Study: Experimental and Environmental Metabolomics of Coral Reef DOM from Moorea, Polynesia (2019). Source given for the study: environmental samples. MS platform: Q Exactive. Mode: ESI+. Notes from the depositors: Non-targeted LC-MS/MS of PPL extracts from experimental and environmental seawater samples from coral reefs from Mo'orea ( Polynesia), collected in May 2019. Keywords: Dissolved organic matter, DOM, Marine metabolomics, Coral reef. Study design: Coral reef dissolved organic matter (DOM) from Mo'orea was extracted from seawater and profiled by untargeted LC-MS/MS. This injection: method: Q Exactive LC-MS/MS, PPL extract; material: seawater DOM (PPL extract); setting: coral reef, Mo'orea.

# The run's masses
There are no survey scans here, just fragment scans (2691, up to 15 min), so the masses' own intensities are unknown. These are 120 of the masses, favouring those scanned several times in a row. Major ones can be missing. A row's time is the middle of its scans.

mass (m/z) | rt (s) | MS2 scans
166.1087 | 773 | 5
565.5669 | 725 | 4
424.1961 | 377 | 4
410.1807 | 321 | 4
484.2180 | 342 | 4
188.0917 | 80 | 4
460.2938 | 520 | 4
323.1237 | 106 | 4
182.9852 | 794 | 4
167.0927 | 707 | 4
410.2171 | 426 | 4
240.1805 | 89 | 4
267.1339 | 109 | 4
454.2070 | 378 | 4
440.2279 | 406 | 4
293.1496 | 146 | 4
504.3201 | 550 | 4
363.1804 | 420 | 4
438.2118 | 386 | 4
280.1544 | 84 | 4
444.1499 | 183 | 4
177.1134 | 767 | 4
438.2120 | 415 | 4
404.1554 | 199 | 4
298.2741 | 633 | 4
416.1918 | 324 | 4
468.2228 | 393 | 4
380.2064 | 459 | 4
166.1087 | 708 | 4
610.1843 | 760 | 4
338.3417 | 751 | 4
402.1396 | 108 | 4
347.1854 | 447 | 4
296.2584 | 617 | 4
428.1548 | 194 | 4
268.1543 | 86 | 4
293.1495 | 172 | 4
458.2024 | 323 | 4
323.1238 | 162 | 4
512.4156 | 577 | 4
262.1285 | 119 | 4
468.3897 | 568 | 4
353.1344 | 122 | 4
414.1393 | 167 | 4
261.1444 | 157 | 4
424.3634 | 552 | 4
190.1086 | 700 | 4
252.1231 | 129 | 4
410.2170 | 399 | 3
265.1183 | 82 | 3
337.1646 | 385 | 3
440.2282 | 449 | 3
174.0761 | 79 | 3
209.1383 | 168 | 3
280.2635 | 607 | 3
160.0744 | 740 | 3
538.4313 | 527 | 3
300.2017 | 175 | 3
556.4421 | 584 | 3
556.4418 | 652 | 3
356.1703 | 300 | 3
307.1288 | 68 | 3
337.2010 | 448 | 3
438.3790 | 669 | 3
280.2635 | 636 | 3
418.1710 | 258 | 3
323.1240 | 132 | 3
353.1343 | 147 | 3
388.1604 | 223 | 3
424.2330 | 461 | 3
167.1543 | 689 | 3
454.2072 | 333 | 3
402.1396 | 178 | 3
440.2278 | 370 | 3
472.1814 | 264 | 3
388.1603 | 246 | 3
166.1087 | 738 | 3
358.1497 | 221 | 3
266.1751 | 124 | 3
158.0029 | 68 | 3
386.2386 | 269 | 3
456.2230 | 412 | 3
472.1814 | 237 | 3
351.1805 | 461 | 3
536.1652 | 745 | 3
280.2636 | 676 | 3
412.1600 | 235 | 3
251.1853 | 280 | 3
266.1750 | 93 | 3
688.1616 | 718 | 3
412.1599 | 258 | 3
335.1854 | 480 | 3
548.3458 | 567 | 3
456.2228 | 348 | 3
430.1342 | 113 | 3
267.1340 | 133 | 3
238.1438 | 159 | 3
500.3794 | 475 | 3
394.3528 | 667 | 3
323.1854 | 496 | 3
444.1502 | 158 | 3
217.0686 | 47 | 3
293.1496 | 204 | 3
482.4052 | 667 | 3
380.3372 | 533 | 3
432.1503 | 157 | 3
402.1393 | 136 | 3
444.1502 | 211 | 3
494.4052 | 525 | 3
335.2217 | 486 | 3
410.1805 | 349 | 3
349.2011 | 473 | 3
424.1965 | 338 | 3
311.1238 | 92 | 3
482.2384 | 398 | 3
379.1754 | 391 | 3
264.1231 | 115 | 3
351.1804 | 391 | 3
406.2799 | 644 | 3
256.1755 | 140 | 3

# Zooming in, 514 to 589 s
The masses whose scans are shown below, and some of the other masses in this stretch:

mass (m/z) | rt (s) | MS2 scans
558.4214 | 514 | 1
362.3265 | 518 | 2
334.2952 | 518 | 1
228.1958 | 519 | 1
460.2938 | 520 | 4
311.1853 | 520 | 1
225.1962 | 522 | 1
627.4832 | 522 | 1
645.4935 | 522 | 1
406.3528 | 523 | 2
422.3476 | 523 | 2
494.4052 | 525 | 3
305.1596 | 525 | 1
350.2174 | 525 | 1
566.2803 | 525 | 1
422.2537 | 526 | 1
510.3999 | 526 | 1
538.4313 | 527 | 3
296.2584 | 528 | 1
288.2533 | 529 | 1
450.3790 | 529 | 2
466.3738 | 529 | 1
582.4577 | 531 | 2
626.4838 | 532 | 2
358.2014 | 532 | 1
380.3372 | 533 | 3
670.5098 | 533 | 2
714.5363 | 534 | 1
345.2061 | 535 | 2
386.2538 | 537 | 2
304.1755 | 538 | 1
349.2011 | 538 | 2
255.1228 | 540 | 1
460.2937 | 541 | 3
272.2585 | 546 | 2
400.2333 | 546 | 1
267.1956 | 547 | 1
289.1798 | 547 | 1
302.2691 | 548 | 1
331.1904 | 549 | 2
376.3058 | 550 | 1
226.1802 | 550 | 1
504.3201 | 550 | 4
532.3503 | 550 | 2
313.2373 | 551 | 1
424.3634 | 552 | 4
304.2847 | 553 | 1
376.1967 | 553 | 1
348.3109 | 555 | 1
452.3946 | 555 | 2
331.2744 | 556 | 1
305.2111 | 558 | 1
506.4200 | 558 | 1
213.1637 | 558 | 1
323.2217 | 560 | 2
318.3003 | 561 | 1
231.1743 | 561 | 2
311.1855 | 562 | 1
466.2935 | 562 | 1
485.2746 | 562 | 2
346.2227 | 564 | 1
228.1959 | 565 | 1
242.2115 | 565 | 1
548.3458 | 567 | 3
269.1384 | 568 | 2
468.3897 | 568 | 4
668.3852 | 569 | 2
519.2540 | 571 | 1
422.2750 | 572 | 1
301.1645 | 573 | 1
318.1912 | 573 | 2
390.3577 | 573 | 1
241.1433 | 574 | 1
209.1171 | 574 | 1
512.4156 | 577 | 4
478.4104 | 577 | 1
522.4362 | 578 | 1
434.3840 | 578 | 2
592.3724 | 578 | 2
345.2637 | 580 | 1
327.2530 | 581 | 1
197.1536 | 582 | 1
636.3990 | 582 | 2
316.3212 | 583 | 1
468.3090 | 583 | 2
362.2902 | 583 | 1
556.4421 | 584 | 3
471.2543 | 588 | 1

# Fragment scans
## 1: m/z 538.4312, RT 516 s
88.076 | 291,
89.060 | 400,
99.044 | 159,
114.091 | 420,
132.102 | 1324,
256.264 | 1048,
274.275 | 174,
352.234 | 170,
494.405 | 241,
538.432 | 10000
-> Tentative composition C28H60NO8+. Confidence 0.53.
Assigned peaks:
  m/z 88.076 C4H10NO+
  m/z 99.044 C5H7O2+
  m/z 114.091 C6H12NO+
  m/z 132.102 C6H14NO2+
  m/z 256.264 C16H34NO+
  m/z 274.275 C16H36NO2+
  m/z 352.234 C16H34NO7+
  m/z 494.405 C26H56NO7+ loss of C2H4O
  m/z 538.432 C28H60NO8+ (precursor)

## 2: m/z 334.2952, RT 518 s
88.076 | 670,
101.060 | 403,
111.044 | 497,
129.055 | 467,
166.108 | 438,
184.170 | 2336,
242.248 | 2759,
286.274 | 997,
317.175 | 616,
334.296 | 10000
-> Tentative composition C18H40NO4+. Confidence 0.57.
Assigned peaks:
  m/z 88.076 C4H10NO+
  m/z 101.060 C5H9O2+
  m/z 111.044 C6H7O2+
  m/z 129.055 C6H9O3+
  m/z 166.108 C6H16NO4+
  m/z 242.248 C15H32NO+ loss of C3H8O3
  m/z 286.274 C17H36NO2+ loss of CH4O2
  m/z 334.296 C18H40NO4+ (precursor)

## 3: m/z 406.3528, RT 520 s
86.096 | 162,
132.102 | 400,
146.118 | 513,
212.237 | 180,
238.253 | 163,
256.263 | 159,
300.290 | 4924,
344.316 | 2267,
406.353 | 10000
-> The ion is C22H48NO5+. Confidence 0.98.
Assigned peaks:
  m/z 132.102 C6H14NO2+
  m/z 146.118 C7H16NO2+
  m/z 300.290 C18H38NO2+
  m/z 344.316 C20H42NO3+ loss of C2H6O2
  m/z 406.353 C22H48NO5+ (precursor)

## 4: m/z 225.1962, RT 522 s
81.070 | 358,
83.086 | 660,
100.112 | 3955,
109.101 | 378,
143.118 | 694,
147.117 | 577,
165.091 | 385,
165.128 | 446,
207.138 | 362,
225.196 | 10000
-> Likely Dicyclohexylurea, O=C(NC1CCCCC1)NC1CCCCC1 (C13H24N2O, [M+H]+). Confidence 0.80.
Chance of each structure for C13H24N2O [M+H]+:
  Dicyclohexylurea, O=C(NC1CCCCC1)NC1CCCCC1, p=80%
  not listed, p=20%
Assigned peaks:
  m/z 81.070 C6H9+
  m/z 83.086 C6H11+ from *C1CCCCC1
  m/z 100.112 C6H14N+ from *NC1CCCCC1
  m/z 109.101 C8H13+
  m/z 143.118 C7H15N2O+ from *NC(=O)NC1CCCCC1
  m/z 147.117 C11H15+
  m/z 165.128 C11H17O+ loss of C2H8N2
  m/z 225.196 C13H25N2O+ (precursor)

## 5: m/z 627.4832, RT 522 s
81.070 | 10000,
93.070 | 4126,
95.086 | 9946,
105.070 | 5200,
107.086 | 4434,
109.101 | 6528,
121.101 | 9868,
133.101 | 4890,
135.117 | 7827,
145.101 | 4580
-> Likely formula C36H66O8 ([M+H]+, ion C36H67O8+). Confidence 0.84.
Assigned peaks:
  m/z 81.070 C6H9+
  m/z 93.070 C7H9+
  m/z 95.086 C7H11+
  m/z 105.070 C8H9+
  m/z 107.086 C8H11+
  m/z 109.101 C8H13+
  m/z 121.101 C9H13+
  m/z 133.101 C10H13+
  m/z 135.117 C10H15+
  m/z 145.101 C11H13+

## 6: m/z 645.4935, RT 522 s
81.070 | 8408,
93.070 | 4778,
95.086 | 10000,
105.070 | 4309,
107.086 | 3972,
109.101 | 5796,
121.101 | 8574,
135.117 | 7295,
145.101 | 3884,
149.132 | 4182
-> Tentative composition C36H69O9+. This ion alone may not settle the call. Confidence 0.69.
Assigned peaks:
  m/z 81.070 C6H9+
  m/z 93.070 C7H9+
  m/z 95.086 C7H11+
  m/z 105.070 C8H9+
  m/z 107.086 C8H11+
  m/z 109.101 C8H13+
  m/z 121.101 C9H13+
  m/z 135.117 C10H15+
  m/z 145.101 C11H13+
  m/z 149.132 C11H17+

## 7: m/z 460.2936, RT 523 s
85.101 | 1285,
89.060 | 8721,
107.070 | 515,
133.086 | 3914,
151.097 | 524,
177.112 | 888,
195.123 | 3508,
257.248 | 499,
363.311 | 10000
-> Likely CCCCCCCCCCCCOCCOCCOCCOCCOS(=O)(=O)O or a close isomer (C20H42O8S, [M+NH4]+). Confidence 0.75. Likely class: Organic sulfuric acids and derivatives.
Assigned peaks:
  m/z 85.101 C6H13+
  m/z 89.060 C4H9O2+
  m/z 107.070 C4H11O3+
  m/z 133.086 C6H13O3+
  m/z 151.097 C6H15O4+
  m/z 177.112 C8H17O4+
  m/z 195.123 C8H19O5+
  m/z 257.248 C16H33O2+
  m/z 363.311 C20H43O5+ loss of H3NO3S

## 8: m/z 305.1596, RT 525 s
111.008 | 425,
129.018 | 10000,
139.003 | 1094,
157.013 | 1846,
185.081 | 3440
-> [M+H]+ of C14H24O7; a weak lead is 1,3-Dibutyl citrate, CCCCOC(=O)CC(O)(CC(=O)OCCCC)C(=O)O or something close to it. Confidence 0.51. Likely class: Carboxylic acids and derivatives.
Assigned peaks:
  m/z 111.008 C5H3O3+
  m/z 129.018 C5H5O4+
  m/z 157.013 C6H5O5+
  m/z 185.081 C9H13O4+

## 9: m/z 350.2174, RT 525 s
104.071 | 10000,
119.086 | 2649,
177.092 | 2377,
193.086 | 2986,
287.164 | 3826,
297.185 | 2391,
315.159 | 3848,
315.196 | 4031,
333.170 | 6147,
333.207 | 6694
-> The ion is C16H32NO7+. This scan alone may not settle the call. Confidence 0.95.
Assigned peaks:
  m/z 119.086 C9H11+
  m/z 177.092 C11H13O2+

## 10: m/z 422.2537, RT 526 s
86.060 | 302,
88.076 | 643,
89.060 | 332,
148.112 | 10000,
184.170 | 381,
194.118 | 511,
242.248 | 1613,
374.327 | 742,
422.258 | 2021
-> Tentative composition C23H36NO6+. Confidence 0.53.
Assigned peaks:
  m/z 88.076 C4H10NO+
  m/z 148.112 C10H14N+
  m/z 194.118 C11H16NO2+
  m/z 242.248 C15H32NO+
  m/z 422.258 C23H36NO6+ (precursor)

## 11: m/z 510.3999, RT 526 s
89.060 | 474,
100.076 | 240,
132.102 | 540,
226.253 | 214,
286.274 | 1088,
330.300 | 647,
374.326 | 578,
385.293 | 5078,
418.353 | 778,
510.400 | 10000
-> Tentative composition C26H56NO8+. The call may need more than this one scan.

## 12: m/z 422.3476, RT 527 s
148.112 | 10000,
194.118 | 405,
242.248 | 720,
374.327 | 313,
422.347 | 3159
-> Tentative composition C22H48NO6+. This scan alone may not settle the call. Confidence 0.73.
Assigned peaks:
  m/z 148.112 C10H14N+
  m/z 194.118 C11H16NO2+
  m/z 242.248 C15H32NO+
  m/z 422.347 C22H48NO6+ (precursor)

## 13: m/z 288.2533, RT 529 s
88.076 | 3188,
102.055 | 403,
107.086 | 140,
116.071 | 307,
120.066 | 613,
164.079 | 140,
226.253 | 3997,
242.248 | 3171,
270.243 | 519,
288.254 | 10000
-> [M+H]+ of C16H33NO3; a weak lead is CCCCCCCCCCCCCNC(CO)C(=O)O or something close to it. Confidence 0.61.
Assigned peaks:
  m/z 88.076 C4H10NO+
  m/z 102.055 C4H8NO2+
  m/z 116.071 C5H10NO2+
  m/z 120.066 C4H10NO3+
  m/z 226.253 C15H32N+ loss of CH2O3
  m/z 242.248 C15H32NO+ loss of CH2O2
  m/z 270.243 C16H32NO2+ loss of H2O
  m/z 288.254 C16H34NO3+ (precursor)

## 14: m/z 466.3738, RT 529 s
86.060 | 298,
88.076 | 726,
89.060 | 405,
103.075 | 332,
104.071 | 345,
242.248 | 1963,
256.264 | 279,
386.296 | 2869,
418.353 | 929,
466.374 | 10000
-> Tentative composition C24H52NO7+. Confidence 0.53.
Assigned peaks:
  m/z 86.060 C4H8NO+
  m/z 88.076 C4H10NO+
  m/z 103.075 C5H11O2+
  m/z 104.071 C4H10NO2+
  m/z 242.248 C15H32NO+
  m/z 256.264 C16H34NO+
  m/z 418.353 C23H48NO5+ loss of CH4O2
  m/z 466.374 C24H52NO7+ (precursor)

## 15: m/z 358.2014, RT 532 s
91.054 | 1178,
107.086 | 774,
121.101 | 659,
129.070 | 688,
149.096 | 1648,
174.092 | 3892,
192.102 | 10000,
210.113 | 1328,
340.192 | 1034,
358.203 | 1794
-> The ion is C21H28NO4+. Confidence 0.99.
Assigned peaks:
  m/z 91.054 C7H7+
  m/z 107.086 C8H11+
  m/z 121.101 C9H13+
  m/z 129.070 C10H9+
  m/z 149.096 C10H13O+
  m/z 174.092 C11H12NO+
  m/z 192.102 C11H14NO2+
  m/z 210.113 C11H16NO3+
  m/z 340.192 C21H26NO3+ loss of H2O
  m/z 358.203 C21H28NO4+ (precursor)

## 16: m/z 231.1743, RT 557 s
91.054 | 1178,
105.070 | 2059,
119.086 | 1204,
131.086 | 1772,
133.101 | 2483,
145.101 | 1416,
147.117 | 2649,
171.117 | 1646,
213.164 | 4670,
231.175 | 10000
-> The ion is C16H23O+. Confidence 1.00.
Assigned peaks:
  m/z 91.054 C7H7+
  m/z 105.070 C8H9+
  m/z 119.086 C9H11+
  m/z 131.086 C10H11+
  m/z 133.101 C10H13+ loss of C6H10O
  m/z 145.101 C11H13+ loss of C5H10O
  m/z 147.117 C11H15+ loss of C5H8O
  m/z 171.117 C13H15+ loss of C3H8O
  m/z 213.164 C16H21+ loss of H2O
  m/z 231.175 C16H23O+ (precursor)

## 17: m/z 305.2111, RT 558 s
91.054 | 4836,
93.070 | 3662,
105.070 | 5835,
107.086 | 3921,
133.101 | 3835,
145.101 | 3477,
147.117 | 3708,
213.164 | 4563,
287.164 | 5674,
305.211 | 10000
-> The ion is C19H29O3+. Confidence 0.99.
Assigned peaks:
  m/z 91.054 C7H7+
  m/z 93.070 C7H9+
  m/z 105.070 C8H9+
  m/z 107.086 C8H11+
  m/z 133.101 C10H13+
  m/z 145.101 C11H13+
  m/z 147.117 C11H15+
  m/z 213.164 C16H21+ loss of C3H8O3
  m/z 305.211 C19H29O3+ (precursor)

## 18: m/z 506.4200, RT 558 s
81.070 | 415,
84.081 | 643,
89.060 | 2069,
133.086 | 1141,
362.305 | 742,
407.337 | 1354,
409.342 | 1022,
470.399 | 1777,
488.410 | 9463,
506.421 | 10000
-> The ion is C31H56NO4+. Confidence 0.90.
Assigned peaks:
  m/z 81.070 C6H9+
  m/z 84.081 C5H10N+
  m/z 362.305 C23H40NO2+
  m/z 470.399 C31H52NO2+ loss of 2 H2O
  m/z 488.410 C31H54NO3+ loss of H2O
  m/z 506.421 C31H56NO4+ (precursor)

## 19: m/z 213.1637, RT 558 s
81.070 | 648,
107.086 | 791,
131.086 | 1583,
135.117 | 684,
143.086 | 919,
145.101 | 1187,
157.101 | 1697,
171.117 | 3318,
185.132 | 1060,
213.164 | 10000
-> The ion is C16H21+. Confidence 1.00.
Assigned peaks:
  m/z 81.070 C6H9+
  m/z 107.086 C8H11+
  m/z 131.086 C10H11+ loss of C6H10
  m/z 135.117 C10H15+ loss of C6H6
  m/z 143.086 C11H11+ loss of C5H10
  m/z 145.101 C11H13+ loss of C5H8
  m/z 157.101 C12H13+ loss of C4H8
  m/z 171.117 C13H15+ loss of C3H6
  m/z 185.132 C14H17+ loss of C2H4
  m/z 213.164 C16H21+ (precursor)

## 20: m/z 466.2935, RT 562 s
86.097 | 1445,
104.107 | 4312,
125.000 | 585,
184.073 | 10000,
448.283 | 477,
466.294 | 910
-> lysophosphatidylcholine; LPC 14:1; C22H44NO7P; [M+H]+.
Assigned peaks:
  m/z 86.097 C5H12N+
  m/z 104.107 C5H14NO+
  m/z 125.000 C2H6O4P+
  m/z 184.073 C5H15NO4P+
  m/z 448.283 C22H43NO6P+ loss of H2O
  m/z 466.294 C22H45NO7P+ (precursor)

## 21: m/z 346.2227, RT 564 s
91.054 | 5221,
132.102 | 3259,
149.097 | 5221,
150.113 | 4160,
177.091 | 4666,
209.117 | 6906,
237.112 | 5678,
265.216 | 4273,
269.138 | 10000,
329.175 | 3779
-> The ion is C17H32NO6+. Confidence 0.97.
Assigned peaks:
  m/z 91.054 C7H7+
  m/z 149.097 C10H13O+
  m/z 150.113 C6H16NO3+
  m/z 177.091 C11H13O2+
  m/z 269.138 C14H21O5+

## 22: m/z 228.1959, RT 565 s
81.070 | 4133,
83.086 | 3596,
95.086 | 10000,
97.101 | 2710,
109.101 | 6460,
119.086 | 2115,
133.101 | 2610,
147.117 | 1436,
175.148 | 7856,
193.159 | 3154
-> The ion is C13H26NO2+. Confidence 1.00. Likely class: Fatty Acyls.
Assigned peaks:
  m/z 81.070 C6H9+
  m/z 83.086 C6H11+
  m/z 95.086 C7H11+
  m/z 97.101 C7H13+
  m/z 109.101 C8H13+
  m/z 119.086 C9H11+
  m/z 133.101 C10H13+
  m/z 147.117 C11H15+
  m/z 175.148 C13H19+ loss of 2 H2O + NH3
  m/z 193.159 C13H21O+ loss of H2O + NH3

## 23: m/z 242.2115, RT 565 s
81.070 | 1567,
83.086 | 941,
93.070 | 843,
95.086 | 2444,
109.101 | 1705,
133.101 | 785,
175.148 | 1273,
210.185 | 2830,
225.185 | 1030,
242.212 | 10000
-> The ion is C14H28NO2+. Confidence 1.00.
Assigned peaks:
  m/z 81.070 C6H9+
  m/z 83.086 C6H11+
  m/z 93.070 C7H9+
  m/z 95.086 C7H11+
  m/z 109.101 C8H13+
  m/z 133.101 C10H13+
  m/z 175.148 C13H19+
  m/z 210.185 C13H24NO+ loss of CH4O
  m/z 225.185 C14H25O2+ loss of NH3
  m/z 242.212 C14H28NO2+ (precursor)

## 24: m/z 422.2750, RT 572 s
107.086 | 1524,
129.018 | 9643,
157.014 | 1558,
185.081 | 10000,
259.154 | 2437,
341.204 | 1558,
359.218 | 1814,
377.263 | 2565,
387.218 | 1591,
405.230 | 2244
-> Likely formula C20H36O8 ([M+NH4]+, ion C20H40NO8+). Confidence 0.96.
Assigned peaks:
  m/z 107.086 C8H11+
  m/z 129.018 C5H5O4+
  m/z 157.014 C6H5O5+
  m/z 185.081 C9H13O4+
  m/z 259.154 C13H23O5+

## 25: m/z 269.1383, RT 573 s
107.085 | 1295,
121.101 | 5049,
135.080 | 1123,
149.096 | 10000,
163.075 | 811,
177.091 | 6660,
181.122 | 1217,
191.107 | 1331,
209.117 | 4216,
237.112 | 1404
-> The ion is C14H21O5+. Confidence 1.00.
Assigned peaks:
  m/z 107.085 C8H11+
  m/z 121.101 C9H13+
  m/z 135.080 C9H11O+
  m/z 149.096 C10H13O+
  m/z 163.075 C10H11O2+
  m/z 177.091 C11H13O2+ loss of C3H8O3
  m/z 181.122 C11H17O2+ loss of C3H4O3
  m/z 191.107 C12H15O2+ loss of C2H6O3
  m/z 209.117 C12H17O3+ loss of C2H4O2
  m/z 237.112 C13H17O4+ loss of CH4O

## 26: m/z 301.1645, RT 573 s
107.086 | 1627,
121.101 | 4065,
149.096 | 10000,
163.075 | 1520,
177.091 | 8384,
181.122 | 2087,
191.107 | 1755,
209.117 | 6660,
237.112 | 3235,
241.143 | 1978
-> Likely formula C15H24O6 ([M+H]+, ion C15H25O6+). Confidence 0.97.
Assigned peaks:
  m/z 107.086 C8H11+
  m/z 121.101 C9H13+
  m/z 149.096 C10H13O+
  m/z 163.075 C10H11O2+
  m/z 181.122 C11H17O2+
  m/z 191.107 C12H15O2+
  m/z 209.117 C12H17O3+ loss of C3H8O3
  m/z 237.112 C13H17O4+
  m/z 241.143 C13H21O4+ loss of C2H4O2

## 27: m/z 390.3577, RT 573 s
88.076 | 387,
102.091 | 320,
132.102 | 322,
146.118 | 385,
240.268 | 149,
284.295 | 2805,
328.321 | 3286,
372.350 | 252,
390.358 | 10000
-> Tentative composition C22H48NO4+. Confidence 0.60.
Chance of each structure for C22H47NO4 [M+H]+:
  CCCCCCCCCCCCCCN(CCOCCO)CCOCCO, p=26%
  not listed, p=74%
Assigned peaks:
  m/z 88.076 C4H10NO+
  m/z 102.091 C5H12NO+
  m/z 132.102 C6H14NO2+
  m/z 146.118 C7H16NO2+
  m/z 240.268 C16H34N+
  m/z 284.295 C18H38NO+
  m/z 328.321 C20H42NO2+ loss of C2H6O2
  m/z 390.358 C22H48NO4+ (precursor)

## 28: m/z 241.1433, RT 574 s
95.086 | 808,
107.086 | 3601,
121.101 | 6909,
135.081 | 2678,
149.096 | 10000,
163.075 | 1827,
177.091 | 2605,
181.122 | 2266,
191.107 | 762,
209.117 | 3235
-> Likely formula C13H20O4 ([M+H]+, ion C13H21O4+). Confidence 0.94.
Assigned peaks:
  m/z 95.086 C7H11+
  m/z 107.086 C8H11+
  m/z 121.101 C9H13+
  m/z 135.081 C9H11O+
  m/z 149.096 C10H13O+ loss of C3H8O3
  m/z 163.075 C10H11O2+
  m/z 177.091 C11H13O2+
  m/z 181.122 C11H17O2+ loss of C2H4O2
  m/z 191.107 C12H15O2+
  m/z 209.117 C12H17O3+ loss of CH4O

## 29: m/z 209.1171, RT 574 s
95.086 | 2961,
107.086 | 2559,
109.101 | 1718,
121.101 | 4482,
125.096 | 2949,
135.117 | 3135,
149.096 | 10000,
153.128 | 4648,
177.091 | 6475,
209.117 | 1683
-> The ion is C12H17O3+. Confidence 1.00.
Assigned peaks:
  m/z 95.086 C7H11+
  m/z 107.086 C8H11+
  m/z 109.101 C8H13+
  m/z 121.101 C9H13+ loss of C3H4O3
  m/z 125.096 C8H13O+ loss of C4H4O2
  m/z 135.117 C10H15+ loss of C2H2O3
  m/z 149.096 C10H13O+ loss of C2H4O2
  m/z 153.128 C10H17O+ loss of C2O2
  m/z 177.091 C11H13O2+ loss of CH4O
  m/z 209.117 C12H17O3+ (precursor)

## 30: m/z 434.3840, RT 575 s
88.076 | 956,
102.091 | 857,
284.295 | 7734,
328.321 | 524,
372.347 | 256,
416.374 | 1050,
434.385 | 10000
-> Likely formula C24H51NO5 ([M+H]+, ion C24H52NO5+). Confidence 0.94.
Assigned peaks:
  m/z 88.076 C4H10NO+
  m/z 102.091 C5H12NO+
  m/z 284.295 C18H38NO+
  m/z 328.321 C20H42NO2+
  m/z 416.374 C24H50NO4+ loss of H2O
  m/z 434.385 C24H52NO5+ (precursor)

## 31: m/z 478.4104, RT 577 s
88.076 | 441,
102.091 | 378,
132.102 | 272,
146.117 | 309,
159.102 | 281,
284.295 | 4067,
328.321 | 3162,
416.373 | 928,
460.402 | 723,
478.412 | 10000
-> Likely formula C26H55NO6 ([M+H]+, ion C26H56NO6+). Confidence 0.81.
Chance of each structure for C26H55NO6 [M+H]+:
  CCCCCCCCCCCCCCN(CCOCCO)CCOCCOCCOCCO (in silico), p=5%
  CCCCCCCCCCCCCCN(CCOCCOCCO)CCOCCOCCO (in silico), p=5%
  not listed, p=90%
Assigned peaks:
  m/z 88.076 C4H10NO+
  m/z 102.091 C5H12NO+
  m/z 132.102 C6H14NO2+
  m/z 146.117 C7H16NO2+
  m/z 159.102 C8H15O3+
  m/z 284.295 C18H38NO+
  m/z 328.321 C20H42NO2+
  m/z 416.373 C24H50NO4+ loss of C2H6O2
  m/z 478.412 C26H56NO6+ (precursor)

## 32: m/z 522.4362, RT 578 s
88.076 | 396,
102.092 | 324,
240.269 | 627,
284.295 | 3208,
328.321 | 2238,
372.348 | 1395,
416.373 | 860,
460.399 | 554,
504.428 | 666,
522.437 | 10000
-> Tentative composition C28H60NO7+. Confidence 0.54.
Chance of each structure for C28H59NO7 [M+H]+:
  CCCCCCCCCCCCCCN(CCOCCOCCO)CCOCCOCCOCCO (in silico), p=9%
  CCCCCCCCCCCCCCN(CCOCCO)CCOCCOCCOCCOCCO (in silico), p=4%
  not listed, p=87%
Assigned peaks:
  m/z 88.076 C4H10NO+
  m/z 102.092 C5H12NO+
  m/z 240.269 C16H34N+
  m/z 284.295 C18H38NO+
  m/z 328.321 C20H42NO2+
  m/z 372.348 C22H46NO3+
  m/z 416.373 C24H50NO4+
  m/z 460.399 C26H54NO5+ loss of C2H6O2
  m/z 522.437 C28H60NO7+ (precursor)

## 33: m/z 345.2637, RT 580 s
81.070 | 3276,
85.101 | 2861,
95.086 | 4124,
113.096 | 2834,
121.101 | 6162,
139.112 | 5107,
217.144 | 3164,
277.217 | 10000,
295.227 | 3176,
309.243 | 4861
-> Tentatively the lipid FA 18:1;O3 methyl ester (C19H36O5, [M+H]+). Confidence 0.54.
Assigned peaks:
  m/z 81.070 C6H9+
  m/z 85.101 C6H13+
  m/z 95.086 C7H11+
  m/z 113.096 C7H13O+
  m/z 121.101 C9H13+
  m/z 139.112 C9H15O+
  m/z 217.144 C11H21O4+
  m/z 277.217 C18H29O2+
  m/z 295.227 C18H31O3+
  m/z 309.243 C19H33O3+ loss of 2 H2O

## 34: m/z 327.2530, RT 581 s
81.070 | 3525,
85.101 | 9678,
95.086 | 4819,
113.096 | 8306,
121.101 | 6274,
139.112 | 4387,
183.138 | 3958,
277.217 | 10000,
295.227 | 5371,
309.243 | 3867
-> Comes out with scan 33, and together they fit one molecule, C19H36O5, as [M+H]+ there and [M+H-H2O]+ here. The ion is then C19H35O4+.
Assigned peaks:
  m/z 81.070 C6H9+
  m/z 85.101 C6H13+
  m/z 95.086 C7H11+
  m/z 113.096 C7H13O+
  m/z 121.101 C9H13+
  m/z 139.112 C9H15O+
  m/z 183.138 C11H19O2+
  m/z 277.217 C18H29O2+
  m/z 295.227 C18H31O3+ loss of CH4O
  m/z 309.243 C19H33O3+ loss of H2O

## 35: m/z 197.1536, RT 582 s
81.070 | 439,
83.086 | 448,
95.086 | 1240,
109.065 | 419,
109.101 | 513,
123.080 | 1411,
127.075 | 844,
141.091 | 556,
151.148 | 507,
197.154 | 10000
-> The ion is C12H21O2+. Confidence 1.00.
Assigned peaks:
  m/z 81.070 C6H9+
  m/z 83.086 C6H11+
  m/z 95.086 C7H11+
  m/z 109.065 C7H9O+ loss of C5H12O
  m/z 109.101 C8H13+ loss of C4H8O2
  m/z 123.080 C8H11O+ loss of C4H10O
  m/z 127.075 C7H11O2+ loss of C5H10
  m/z 141.091 C8H13O2+ loss of C4H8
  m/z 151.148 C11H19+ loss of CH2O2
  m/z 197.154 C12H21O2+ (precursor)

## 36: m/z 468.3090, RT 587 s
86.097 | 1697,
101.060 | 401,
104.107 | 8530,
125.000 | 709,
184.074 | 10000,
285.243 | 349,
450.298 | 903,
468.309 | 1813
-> Level 3: LPC 14:0 | C22H46NO7P | [M+H]+. The spectrum gives chain length, not branching or attachment site.
Assigned peaks:
  m/z 86.097 C5H12N+
  m/z 101.060 C5H9O2+
  m/z 104.107 C5H14NO+
  m/z 125.000 C2H6O4P+
  m/z 184.074 C5H15NO4P+
  m/z 450.298 C22H45NO6P+ loss of H2O
  m/z 468.309 C22H47NO7P+ (precursor)

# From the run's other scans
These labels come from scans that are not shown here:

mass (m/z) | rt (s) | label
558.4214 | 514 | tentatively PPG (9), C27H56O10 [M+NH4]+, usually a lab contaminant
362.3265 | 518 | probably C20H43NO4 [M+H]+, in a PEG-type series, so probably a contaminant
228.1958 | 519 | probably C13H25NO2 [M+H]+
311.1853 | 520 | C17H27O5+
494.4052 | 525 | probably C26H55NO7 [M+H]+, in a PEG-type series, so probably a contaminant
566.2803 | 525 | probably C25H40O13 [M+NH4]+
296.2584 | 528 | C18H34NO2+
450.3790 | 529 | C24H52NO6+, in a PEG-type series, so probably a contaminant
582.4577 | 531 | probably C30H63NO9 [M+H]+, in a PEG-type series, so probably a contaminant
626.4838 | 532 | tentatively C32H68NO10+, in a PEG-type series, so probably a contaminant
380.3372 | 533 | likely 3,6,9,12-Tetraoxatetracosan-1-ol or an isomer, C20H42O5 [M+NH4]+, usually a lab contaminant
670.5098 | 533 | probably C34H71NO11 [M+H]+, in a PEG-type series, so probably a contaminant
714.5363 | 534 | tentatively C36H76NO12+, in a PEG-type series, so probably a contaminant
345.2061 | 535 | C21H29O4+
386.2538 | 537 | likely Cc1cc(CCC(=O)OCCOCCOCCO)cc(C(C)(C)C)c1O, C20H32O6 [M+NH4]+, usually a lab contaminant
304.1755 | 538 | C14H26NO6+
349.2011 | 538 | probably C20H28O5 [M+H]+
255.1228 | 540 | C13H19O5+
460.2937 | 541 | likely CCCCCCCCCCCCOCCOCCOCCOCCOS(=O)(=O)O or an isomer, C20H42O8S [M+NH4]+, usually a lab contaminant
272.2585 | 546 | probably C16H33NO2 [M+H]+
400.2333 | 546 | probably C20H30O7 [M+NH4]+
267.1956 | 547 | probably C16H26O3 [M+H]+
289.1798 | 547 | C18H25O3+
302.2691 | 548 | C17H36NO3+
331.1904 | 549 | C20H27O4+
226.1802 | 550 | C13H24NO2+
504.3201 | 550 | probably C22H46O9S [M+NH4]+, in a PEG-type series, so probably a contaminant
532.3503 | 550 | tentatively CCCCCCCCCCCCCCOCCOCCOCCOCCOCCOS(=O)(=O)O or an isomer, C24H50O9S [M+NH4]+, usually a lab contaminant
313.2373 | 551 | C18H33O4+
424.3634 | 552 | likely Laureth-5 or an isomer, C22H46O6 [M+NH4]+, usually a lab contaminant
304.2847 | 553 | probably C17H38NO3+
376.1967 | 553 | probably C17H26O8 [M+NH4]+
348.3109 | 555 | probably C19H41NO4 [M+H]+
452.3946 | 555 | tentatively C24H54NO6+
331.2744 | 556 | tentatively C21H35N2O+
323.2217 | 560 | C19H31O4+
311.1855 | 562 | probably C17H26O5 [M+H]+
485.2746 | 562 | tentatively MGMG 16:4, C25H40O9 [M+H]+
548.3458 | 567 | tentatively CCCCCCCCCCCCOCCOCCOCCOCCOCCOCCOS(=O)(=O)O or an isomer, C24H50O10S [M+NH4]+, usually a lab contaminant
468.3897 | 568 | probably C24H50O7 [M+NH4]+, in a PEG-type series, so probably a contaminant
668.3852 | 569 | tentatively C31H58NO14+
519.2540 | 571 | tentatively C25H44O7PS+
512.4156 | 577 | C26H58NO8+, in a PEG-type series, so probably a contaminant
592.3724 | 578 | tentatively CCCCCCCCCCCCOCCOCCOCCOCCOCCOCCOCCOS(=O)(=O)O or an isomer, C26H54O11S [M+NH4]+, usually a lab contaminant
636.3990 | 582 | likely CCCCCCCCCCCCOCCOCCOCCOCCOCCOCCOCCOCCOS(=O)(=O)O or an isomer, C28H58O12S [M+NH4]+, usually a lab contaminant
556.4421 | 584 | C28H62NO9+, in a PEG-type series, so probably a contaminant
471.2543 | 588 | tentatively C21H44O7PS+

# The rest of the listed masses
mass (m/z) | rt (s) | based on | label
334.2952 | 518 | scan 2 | tentatively C18H40NO4+, in a PEG-type series, so probably a contaminant
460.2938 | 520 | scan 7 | likely CCCCCCCCCCCCOCCOCCOCCOCCOS(=O)(=O)O or an isomer, C20H42O8S [M+NH4]+, usually a lab contaminant
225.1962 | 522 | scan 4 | likely Dicyclohexylurea, C13H24N2O [M+H]+, usually a lab contaminant
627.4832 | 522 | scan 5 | probably C36H66O8 [M+H]+
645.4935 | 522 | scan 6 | tentatively C36H69O9+
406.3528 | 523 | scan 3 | C22H48NO5+, in a PEG-type series, so probably a contaminant
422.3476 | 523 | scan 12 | tentatively C22H48NO6+, in a PEG-type series, so probably a contaminant
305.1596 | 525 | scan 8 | tentatively 1,3-Dibutyl citrate or an isomer, C14H24O7 [M+H]+, usually a lab contaminant
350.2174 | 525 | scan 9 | probably C16H32NO7+
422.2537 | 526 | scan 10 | tentatively C23H36NO6+
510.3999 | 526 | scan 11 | tentatively C26H56NO8+, in a PEG-type series, so probably a contaminant
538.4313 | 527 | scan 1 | tentatively C28H60NO8+, in a PEG-type series, so probably a contaminant
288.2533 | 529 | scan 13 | tentatively CCCCCCCCCCCCCNC(CO)C(=O)O or an isomer, C16H33NO3 [M+H]+
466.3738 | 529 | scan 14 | tentatively C24H52NO7+, in a PEG-type series, so probably a contaminant
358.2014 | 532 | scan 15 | C21H28NO4+
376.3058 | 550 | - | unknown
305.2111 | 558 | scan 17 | C19H29O3+
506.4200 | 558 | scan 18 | C31H56NO4+
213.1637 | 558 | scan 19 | C16H21+
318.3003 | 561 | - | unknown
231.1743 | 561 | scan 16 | C16H23O+
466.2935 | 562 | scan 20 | LPC 14:1, C22H44NO7P [M+H]+
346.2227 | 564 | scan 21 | C17H32NO6+
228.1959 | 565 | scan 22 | C13H26NO2+
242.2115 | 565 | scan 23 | C14H28NO2+
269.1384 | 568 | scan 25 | C14H21O5+
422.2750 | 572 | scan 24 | probably C20H36O8 [M+NH4]+
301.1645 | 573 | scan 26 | probably C15H24O6 [M+H]+
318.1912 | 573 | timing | probably [M+NH4]+ of the molecule that gives 301.1645 (C15H24O6)
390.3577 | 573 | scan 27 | tentatively C22H48NO4+, in a PEG-type series, so probably a contaminant
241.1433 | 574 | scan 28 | probably C13H20O4 [M+H]+
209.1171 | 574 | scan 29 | C12H17O3+
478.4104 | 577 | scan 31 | probably C26H55NO6 [M+H]+, in a PEG-type series, so probably a contaminant
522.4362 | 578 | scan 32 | tentatively C28H60NO7+, in a PEG-type series, so probably a contaminant
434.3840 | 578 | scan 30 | probably C24H51NO5 [M+H]+, in a PEG-type series, so probably a contaminant
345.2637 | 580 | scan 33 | tentatively FA 18:1;O3 methyl ester, C19H36O5 [M+H]+
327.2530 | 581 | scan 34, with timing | probably [M+H-H2O]+ of the molecule that gives 345.2637 (tentatively FA 18:1;O3 methyl ester)
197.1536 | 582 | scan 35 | C12H21O2+
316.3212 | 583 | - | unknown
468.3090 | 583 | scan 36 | LPC 14:0, C22H46NO7P [M+H]+
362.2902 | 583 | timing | probably [M+NH4]+ of the molecule that gives 345.2637 (tentatively FA 18:1;O3 methyl ester)

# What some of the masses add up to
- At 573 s, 2 masses probably come from one molecule, C15H24O6: 301.1645 [M+H]+ and 318.1912 [M+NH4]+.
- At 580 s, 3 masses probably come from one molecule, tentatively FA 18:1;O3 methyl ester (C19H36O5): 345.2637 [M+H]+, 362.2902 [M+NH4]+ and 327.2530 [M+H-H2O]+.